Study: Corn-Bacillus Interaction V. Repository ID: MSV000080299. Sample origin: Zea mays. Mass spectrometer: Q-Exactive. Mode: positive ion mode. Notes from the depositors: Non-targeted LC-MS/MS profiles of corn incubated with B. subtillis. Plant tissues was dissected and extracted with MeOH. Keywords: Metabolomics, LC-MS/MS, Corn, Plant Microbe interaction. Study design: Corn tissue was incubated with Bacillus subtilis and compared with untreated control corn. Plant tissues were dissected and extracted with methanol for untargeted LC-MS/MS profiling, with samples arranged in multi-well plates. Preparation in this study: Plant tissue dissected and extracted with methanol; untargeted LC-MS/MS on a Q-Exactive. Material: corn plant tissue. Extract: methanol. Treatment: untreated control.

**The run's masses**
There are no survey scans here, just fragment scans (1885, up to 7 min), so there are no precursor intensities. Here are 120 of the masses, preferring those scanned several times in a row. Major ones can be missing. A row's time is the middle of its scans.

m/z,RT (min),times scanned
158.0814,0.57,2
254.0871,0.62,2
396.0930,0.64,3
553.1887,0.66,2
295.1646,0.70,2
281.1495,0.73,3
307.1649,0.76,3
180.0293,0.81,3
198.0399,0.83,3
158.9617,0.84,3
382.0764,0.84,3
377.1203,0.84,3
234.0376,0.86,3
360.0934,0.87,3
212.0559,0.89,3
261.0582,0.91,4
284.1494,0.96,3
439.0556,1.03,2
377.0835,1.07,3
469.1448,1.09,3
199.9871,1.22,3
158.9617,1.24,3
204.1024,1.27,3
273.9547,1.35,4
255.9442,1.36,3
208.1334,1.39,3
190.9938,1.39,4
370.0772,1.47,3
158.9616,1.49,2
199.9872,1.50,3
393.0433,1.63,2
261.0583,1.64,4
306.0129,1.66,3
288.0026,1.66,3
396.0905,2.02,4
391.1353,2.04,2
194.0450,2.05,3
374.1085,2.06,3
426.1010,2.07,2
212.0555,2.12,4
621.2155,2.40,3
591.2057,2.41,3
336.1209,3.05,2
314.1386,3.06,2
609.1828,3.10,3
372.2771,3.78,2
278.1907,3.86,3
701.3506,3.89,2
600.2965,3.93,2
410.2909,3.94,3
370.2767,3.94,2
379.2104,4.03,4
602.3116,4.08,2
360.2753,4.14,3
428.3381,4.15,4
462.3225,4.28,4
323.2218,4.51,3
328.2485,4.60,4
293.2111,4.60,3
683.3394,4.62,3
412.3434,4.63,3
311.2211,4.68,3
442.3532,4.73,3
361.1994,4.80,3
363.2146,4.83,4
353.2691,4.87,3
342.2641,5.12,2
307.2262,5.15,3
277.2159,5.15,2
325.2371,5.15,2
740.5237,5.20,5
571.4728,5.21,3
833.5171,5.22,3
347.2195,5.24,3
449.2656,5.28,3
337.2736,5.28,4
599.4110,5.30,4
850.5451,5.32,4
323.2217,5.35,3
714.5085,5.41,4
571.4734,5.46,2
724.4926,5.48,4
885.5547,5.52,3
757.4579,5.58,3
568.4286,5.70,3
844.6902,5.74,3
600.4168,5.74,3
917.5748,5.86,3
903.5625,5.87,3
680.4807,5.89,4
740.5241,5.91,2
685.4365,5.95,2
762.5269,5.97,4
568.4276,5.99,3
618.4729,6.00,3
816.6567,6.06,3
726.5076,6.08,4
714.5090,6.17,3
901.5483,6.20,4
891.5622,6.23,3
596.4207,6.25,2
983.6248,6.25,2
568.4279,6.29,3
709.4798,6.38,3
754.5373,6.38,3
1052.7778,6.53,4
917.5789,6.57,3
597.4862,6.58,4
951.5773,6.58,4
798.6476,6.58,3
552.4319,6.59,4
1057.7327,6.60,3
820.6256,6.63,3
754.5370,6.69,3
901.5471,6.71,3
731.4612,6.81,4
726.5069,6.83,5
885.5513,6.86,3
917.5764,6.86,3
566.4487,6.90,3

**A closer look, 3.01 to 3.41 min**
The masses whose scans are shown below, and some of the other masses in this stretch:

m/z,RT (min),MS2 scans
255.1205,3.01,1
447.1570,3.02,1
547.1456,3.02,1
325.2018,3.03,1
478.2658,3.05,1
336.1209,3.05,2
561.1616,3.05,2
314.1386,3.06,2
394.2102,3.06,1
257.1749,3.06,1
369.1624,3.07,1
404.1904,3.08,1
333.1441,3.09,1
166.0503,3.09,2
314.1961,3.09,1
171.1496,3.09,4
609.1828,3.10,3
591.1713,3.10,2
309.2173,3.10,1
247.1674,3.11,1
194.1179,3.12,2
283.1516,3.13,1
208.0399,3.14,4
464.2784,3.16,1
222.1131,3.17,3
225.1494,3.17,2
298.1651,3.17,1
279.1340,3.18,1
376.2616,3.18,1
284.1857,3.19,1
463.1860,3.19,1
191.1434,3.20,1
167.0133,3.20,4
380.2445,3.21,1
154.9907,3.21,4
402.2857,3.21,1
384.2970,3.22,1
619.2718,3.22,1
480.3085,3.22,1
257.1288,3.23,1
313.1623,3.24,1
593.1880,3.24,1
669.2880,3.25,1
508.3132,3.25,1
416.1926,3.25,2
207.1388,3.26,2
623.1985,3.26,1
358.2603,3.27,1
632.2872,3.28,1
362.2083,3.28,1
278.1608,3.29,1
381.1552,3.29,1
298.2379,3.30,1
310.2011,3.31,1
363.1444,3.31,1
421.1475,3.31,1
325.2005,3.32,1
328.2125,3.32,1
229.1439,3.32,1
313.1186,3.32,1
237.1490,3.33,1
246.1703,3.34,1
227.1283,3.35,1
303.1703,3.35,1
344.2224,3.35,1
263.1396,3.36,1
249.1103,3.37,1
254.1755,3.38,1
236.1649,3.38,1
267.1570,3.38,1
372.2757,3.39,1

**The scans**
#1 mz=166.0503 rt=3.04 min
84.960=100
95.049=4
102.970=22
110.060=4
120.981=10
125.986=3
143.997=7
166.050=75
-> Reads as calcium adduct ion (CaC2H12N3O3+).

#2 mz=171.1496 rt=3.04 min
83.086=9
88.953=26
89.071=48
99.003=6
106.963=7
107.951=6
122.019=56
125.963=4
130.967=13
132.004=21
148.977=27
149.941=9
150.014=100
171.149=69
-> Ion formula probably C9H19N2O+. This spectrum alone may not be enough to confirm it. Much of the strong signal is not assigned to this ion.

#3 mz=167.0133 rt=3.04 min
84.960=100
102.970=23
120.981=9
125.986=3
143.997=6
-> Likely inorganic or metal-containing ion.

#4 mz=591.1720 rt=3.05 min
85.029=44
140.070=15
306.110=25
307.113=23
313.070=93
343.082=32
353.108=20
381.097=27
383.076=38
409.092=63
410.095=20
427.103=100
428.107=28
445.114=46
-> Ion C28H31O14+, likely [M+H]+ of C28H30O14; structure open.
Assigned peaks: 85.029 = C4H5O2+; 306.110 = C16H18O6+•; 307.113 = C23H15O+; 313.070 = C17H13O6+; 343.082 = C18H15O7+; 353.108 = C13H21O11+; 381.097 = C21H17O7+; 383.076 = C20H15O8+; 409.092 = C22H17O8+; 427.103 = C22H19O9+; 445.114 = C22H21O10+

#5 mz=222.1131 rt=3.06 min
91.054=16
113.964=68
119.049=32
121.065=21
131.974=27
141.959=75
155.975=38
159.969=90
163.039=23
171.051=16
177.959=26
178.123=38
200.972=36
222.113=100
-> Composition C12H16NO3+; not identified further. A better scan would help confirm this. Much of the strong signal is not assigned to this ion.

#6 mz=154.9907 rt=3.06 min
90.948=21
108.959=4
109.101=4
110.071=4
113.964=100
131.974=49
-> Likely inorganic or metal-containing ion.

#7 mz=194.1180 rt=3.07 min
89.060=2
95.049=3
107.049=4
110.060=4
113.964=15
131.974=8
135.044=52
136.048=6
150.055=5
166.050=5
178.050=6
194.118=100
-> Ion formula probably C11H16NO2+.
Assigned peaks: 95.049 = C6H7O+ loss of C5H9NO; 107.049 = C7H7O+ loss of C4H9NO; 110.060 = C6H8NO+ loss of C5H8O; 135.044 = C8H7O2+ loss of C3H9N; 150.055 = C8H8NO2+ loss of C3H8; 194.118 = C11H16NO2+ (precursor)

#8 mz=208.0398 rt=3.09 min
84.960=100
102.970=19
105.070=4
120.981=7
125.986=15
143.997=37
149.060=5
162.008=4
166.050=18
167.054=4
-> Reads as calcium adduct ion (CaC7H10N3O2+). A better scan would help confirm this.

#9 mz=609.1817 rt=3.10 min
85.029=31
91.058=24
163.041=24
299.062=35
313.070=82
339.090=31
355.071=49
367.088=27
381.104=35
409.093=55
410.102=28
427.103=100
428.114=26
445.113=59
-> Ion C28H33O15+, likely [M+H]+ of C28H32O15; structure open.
Assigned peaks: 85.029 = C4H5O2+; 299.062 = C9H15O11+; 313.070 = C17H13O6+; 339.090 = C12H19O11+; 367.088 = C13H19O12+; 381.104 = C14H21O12+; 410.102 = C22H18O8+•; 427.103 = C22H19O9+; 428.114 = C15H24O14+•; 445.113 = C22H21O10+

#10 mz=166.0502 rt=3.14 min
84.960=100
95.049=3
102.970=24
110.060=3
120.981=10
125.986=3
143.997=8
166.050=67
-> Reads as calcium adduct ion (CaC2H12N3O3+).

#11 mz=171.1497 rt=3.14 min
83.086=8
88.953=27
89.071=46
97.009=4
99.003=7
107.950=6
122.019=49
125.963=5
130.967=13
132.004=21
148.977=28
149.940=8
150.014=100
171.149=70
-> Ion formula probably C9H19N2O+. This spectrum alone may not be enough to confirm it. Much of the strong signal is not assigned to this ion.

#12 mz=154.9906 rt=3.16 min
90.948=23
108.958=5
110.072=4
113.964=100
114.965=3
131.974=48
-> Likely inorganic or metal-containing ion.

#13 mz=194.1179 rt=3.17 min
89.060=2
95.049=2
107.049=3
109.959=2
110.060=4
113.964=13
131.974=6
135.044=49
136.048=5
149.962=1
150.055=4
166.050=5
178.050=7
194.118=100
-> Ion formula probably C11H16NO2+.
Assigned peaks: 95.049 = C6H7O+ loss of C5H9NO; 107.049 = C7H7O+ loss of C4H9NO; 110.060 = C6H8NO+ loss of C5H8O; 135.044 = C8H7O2+ loss of C3H9N; 150.055 = C8H8NO2+ loss of C3H8; 194.118 = C11H16NO2+ (precursor)

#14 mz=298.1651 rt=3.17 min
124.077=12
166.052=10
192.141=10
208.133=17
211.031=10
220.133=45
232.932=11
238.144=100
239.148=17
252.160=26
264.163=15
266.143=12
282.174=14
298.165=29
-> Composition C15H24NO5+; not identified further.
Assigned peaks: 208.133 = C12H18NO2+ loss of C3H6O3; 220.133 = C13H18NO2+ loss of C2H6O3; 238.144 = C13H20NO3+ loss of C2H4O2; 252.160 = C14H22NO3+ loss of CH2O2; 298.165 = C15H24NO5+ (precursor)

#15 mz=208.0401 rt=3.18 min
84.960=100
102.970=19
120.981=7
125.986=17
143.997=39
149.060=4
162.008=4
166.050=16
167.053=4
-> Reads as calcium adduct ion (CaC7H10N3O2+).

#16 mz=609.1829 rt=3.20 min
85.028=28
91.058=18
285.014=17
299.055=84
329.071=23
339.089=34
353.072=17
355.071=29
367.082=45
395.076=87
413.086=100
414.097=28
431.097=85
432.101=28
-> Ion C28H33O15+, likely [M+H]+ of C28H32O15; structure open.
Assigned peaks: 85.028 = C4H5O2+; 299.055 = C16H11O6+; 329.071 = C10H17O12+; 339.089 = C19H15O6+; 353.072 = C12H17O12+; 367.082 = C20H15O7+; 413.086 = C21H17O9+; 414.097 = C21H18O9+•; 431.097 = C21H19O10+

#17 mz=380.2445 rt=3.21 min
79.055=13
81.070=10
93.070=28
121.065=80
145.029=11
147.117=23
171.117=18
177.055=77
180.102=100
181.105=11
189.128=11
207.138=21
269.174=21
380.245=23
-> Ion formula probably C21H34NO5+.
Assigned peaks: 79.055 = C6H7+; 81.070 = C6H9+; 93.070 = C7H9+; 121.065 = C8H9O+; 145.029 = C9H5O2+; 147.117 = C11H15+; 171.117 = C13H15+; 177.055 = C10H9O3+; 180.102 = C10H14NO2+; 189.128 = C13H17O+; 207.138 = C13H19O2+; 269.174 = C15H25O4+; 380.245 = C21H34NO5+ (precursor)

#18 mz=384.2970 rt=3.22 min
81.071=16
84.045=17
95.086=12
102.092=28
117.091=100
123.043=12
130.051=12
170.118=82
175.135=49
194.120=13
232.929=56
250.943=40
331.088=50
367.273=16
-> Ion formula probably C18H42NO7+.
Assigned peaks: 81.071 = C6H9+; 95.086 = C7H11+; 117.091 = C6H13O2+; 170.118 = C9H16NO2+; 175.135 = C12H17N+•

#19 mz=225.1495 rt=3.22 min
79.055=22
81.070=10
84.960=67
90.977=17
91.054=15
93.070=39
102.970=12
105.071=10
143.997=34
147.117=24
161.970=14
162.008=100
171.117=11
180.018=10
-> Ion formula probably C13H21O3+. Much of the strong signal is not assigned to this ion.

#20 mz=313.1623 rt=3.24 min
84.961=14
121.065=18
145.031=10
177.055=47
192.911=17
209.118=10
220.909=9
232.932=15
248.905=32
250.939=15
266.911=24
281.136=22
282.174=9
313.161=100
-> Ion formula probably C14H26NaO6+. A better scan would help confirm this. Much of the strong signal is not assigned to this ion.

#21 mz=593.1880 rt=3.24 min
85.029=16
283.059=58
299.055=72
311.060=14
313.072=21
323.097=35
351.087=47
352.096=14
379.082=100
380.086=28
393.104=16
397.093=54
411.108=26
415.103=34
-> Ion C28H33O14+, likely [M+H]+ of C28H32O14; structure open.
Assigned peaks: 85.029 = C4H5O2+; 283.059 = C16H11O5+; 299.055 = C16H11O6+; 311.060 = C10H15O11+; 313.072 = C17H13O6+; 323.097 = C12H19O10+; 351.087 = C20H15O6+; 352.096 = C20H16O6+•; 393.104 = C15H21O12+; 397.093 = C21H17O8+; 411.108 = C22H19O8+; 415.103 = C21H19O9+

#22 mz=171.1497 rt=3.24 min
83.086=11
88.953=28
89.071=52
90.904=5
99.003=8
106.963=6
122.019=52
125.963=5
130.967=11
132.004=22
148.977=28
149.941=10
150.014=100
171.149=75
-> Ion formula probably C9H19N2O+. This spectrum alone may not be enough to confirm it. Much of the strong signal is not assigned to this ion.

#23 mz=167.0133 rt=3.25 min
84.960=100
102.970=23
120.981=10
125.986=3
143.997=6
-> Likely inorganic or metal-containing ion.

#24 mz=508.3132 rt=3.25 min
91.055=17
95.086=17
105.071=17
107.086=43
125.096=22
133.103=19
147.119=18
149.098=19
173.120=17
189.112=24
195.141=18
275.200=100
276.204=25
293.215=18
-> By mass alone: 125.096 C8H13O+, 107.086 C8H11+, 95.086 C7H11+, 91.055 C7H7+. Formula: undetermined. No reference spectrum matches.

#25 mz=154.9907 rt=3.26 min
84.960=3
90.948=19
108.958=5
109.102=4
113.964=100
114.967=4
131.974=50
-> Likely inorganic or metal-containing ion.

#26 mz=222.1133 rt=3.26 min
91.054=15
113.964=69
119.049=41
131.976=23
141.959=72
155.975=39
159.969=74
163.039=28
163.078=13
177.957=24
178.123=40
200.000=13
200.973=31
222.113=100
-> Composition C12H16NO3+; not identified further. A better scan would help confirm this. Much of the strong signal is not assigned to this ion.

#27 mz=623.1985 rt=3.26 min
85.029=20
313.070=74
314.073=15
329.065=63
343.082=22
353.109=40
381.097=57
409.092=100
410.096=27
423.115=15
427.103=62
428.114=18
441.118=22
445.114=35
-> Ion C29H35O15+, likely [M+H]+ of C29H34O15; structure open. Class: Flavonoids.
Assigned peaks: 85.029 = C4H5O2+; 313.070 = C17H13O6+; 329.065 = C17H13O7+; 343.082 = C18H15O7+; 353.109 = C13H21O11+; 381.097 = C21H17O7+; 423.115 = C16H23O13+; 427.103 = C22H19O9+; 428.114 = C15H24O14+•; 441.118 = C23H21O9+; 445.114 = C22H21O10+

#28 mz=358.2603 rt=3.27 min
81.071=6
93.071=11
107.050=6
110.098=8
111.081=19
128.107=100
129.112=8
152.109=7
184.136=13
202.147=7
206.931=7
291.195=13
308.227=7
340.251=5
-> Ion formula probably C19H36NO5+. This spectrum alone may not be enough to confirm it.
Assigned peaks: 81.071 = C6H9+; 93.071 = C7H9+; 107.050 = C7H7O+; 111.081 = C7H11O+; 291.195 = C18H27O3+

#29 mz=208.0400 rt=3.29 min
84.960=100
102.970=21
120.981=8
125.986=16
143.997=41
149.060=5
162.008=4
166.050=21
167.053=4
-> Reads as calcium adduct ion (CaC7H10N3O2+). A better scan would help confirm this.

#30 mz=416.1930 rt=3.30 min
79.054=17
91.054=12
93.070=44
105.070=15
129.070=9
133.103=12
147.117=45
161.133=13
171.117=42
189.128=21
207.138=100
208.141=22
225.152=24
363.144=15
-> Composition C19H30NO9+; not identified further. A better scan would help confirm this.
Assigned peaks: 79.054 = C6H7+; 91.054 = C7H7+; 93.070 = C7H9+; 105.070 = C8H9+; 129.070 = C10H9+; 147.117 = C11H15+; 161.133 = C12H17+; 171.117 = C13H15+; 189.128 = C13H17O+; 207.138 = C13H19O2+; 225.152 = C16H19N+•; 363.144 = C19H23O7+ loss of 2 H2O + NH3

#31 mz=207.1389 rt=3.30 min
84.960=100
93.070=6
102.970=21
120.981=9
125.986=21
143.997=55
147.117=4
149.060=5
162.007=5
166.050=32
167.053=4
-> Ion formula probably C13H19O2+. This spectrum alone may not be enough to confirm it. Much of the strong signal is not assigned to this ion.

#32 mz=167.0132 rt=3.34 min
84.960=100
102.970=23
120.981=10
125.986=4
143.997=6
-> Likely inorganic or metal-containing ion.

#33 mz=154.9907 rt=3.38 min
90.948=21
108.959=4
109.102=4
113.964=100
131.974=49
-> Likely inorganic or metal-containing ion.

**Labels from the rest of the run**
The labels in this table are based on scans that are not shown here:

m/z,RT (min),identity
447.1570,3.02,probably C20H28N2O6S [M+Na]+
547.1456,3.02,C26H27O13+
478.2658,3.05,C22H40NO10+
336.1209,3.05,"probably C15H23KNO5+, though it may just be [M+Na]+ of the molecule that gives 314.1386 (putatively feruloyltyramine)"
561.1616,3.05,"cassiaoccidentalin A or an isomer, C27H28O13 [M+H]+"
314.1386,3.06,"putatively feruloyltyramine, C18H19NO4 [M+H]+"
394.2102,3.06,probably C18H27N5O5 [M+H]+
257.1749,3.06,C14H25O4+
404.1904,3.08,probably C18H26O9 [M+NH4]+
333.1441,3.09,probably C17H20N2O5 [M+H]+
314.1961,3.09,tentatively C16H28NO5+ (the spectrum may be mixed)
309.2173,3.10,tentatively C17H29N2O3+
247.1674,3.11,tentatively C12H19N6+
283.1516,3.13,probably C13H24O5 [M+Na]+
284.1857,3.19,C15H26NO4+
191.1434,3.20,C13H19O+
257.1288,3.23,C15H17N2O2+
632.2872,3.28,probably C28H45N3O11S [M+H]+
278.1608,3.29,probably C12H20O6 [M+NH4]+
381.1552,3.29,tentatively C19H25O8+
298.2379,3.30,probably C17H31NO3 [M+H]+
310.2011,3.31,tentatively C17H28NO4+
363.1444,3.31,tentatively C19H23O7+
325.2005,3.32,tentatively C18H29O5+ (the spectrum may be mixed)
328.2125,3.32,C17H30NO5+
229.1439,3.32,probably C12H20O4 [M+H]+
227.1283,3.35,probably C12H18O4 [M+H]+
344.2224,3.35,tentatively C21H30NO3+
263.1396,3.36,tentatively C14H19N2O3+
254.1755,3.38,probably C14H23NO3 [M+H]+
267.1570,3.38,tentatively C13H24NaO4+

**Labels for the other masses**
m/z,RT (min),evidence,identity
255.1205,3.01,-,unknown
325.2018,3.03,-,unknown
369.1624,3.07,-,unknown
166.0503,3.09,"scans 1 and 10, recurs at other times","probably a calcium adduct ion (perhaps background, or a peak's tail)"
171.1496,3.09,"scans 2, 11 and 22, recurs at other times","tentatively C9H19N2O+ (the spectrum may be mixed) (perhaps background, or a peak's tail)"
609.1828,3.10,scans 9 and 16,probably C28H32O15 [M+H]+
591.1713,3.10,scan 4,probably C28H30O14 [M+H]+
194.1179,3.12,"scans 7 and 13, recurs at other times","tentatively C11H16NO2+ (perhaps background, or a peak's tail)"
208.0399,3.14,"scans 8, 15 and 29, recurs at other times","probably a calcium adduct ion (perhaps background, or a peak's tail)"
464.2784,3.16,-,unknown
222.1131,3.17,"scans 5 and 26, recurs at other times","probably C12H16NO3+ (the spectrum may be mixed) (perhaps background, or a peak's tail)"
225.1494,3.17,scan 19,tentatively C13H21O3+ (the spectrum may be mixed)
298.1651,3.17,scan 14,C15H24NO5+
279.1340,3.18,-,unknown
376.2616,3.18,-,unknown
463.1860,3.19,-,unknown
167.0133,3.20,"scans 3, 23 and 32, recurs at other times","probably an inorganic or metal-containing ion (perhaps background, or a peak's tail)"
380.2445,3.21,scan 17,tentatively C21H34NO5+
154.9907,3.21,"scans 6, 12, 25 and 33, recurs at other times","probably an inorganic or metal-containing ion (perhaps background, or a peak's tail)"
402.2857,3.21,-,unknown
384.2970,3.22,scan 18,tentatively C18H42NO7+
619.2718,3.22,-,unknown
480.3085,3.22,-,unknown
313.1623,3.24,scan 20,tentatively C14H26NaO6+ (the spectrum may be mixed)
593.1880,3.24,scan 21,probably C28H32O14 [M+H]+
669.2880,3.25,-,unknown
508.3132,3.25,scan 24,unknown
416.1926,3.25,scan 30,probably C19H30NO9+
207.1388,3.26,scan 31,tentatively C13H19O2+ (the spectrum may be mixed)
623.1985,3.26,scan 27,probably C29H34O15 [M+H]+
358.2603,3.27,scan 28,tentatively C19H36NO5+
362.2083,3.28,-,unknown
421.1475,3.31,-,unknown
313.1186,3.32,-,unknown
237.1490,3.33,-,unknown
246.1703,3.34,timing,probably [M+NH4]+ of the molecule that gives 229.1439 (C12H20O4)
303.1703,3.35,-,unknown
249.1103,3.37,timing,probably [M+Na]+ of the molecule that gives 227.1283 (C12H18O4)
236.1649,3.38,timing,probably [M+H-H2O]+ of the molecule that gives 254.1755 (C14H23NO3)
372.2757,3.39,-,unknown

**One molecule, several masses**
- At 3.32 min, 2 masses probably come from one molecule, C12H20O4: 229.1439 [M+H]+ and 246.1703 [M+NH4]+.
- At 3.35 min, 2 masses probably come from one molecule, C12H18O4: 227.1283 [M+H]+ and 249.1103 [M+Na]+.
- At 3.38 min, 2 masses probably come from one molecule, C14H23NO3: 254.1755 [M+H]+ and 236.1649 [M+H-H2O]+.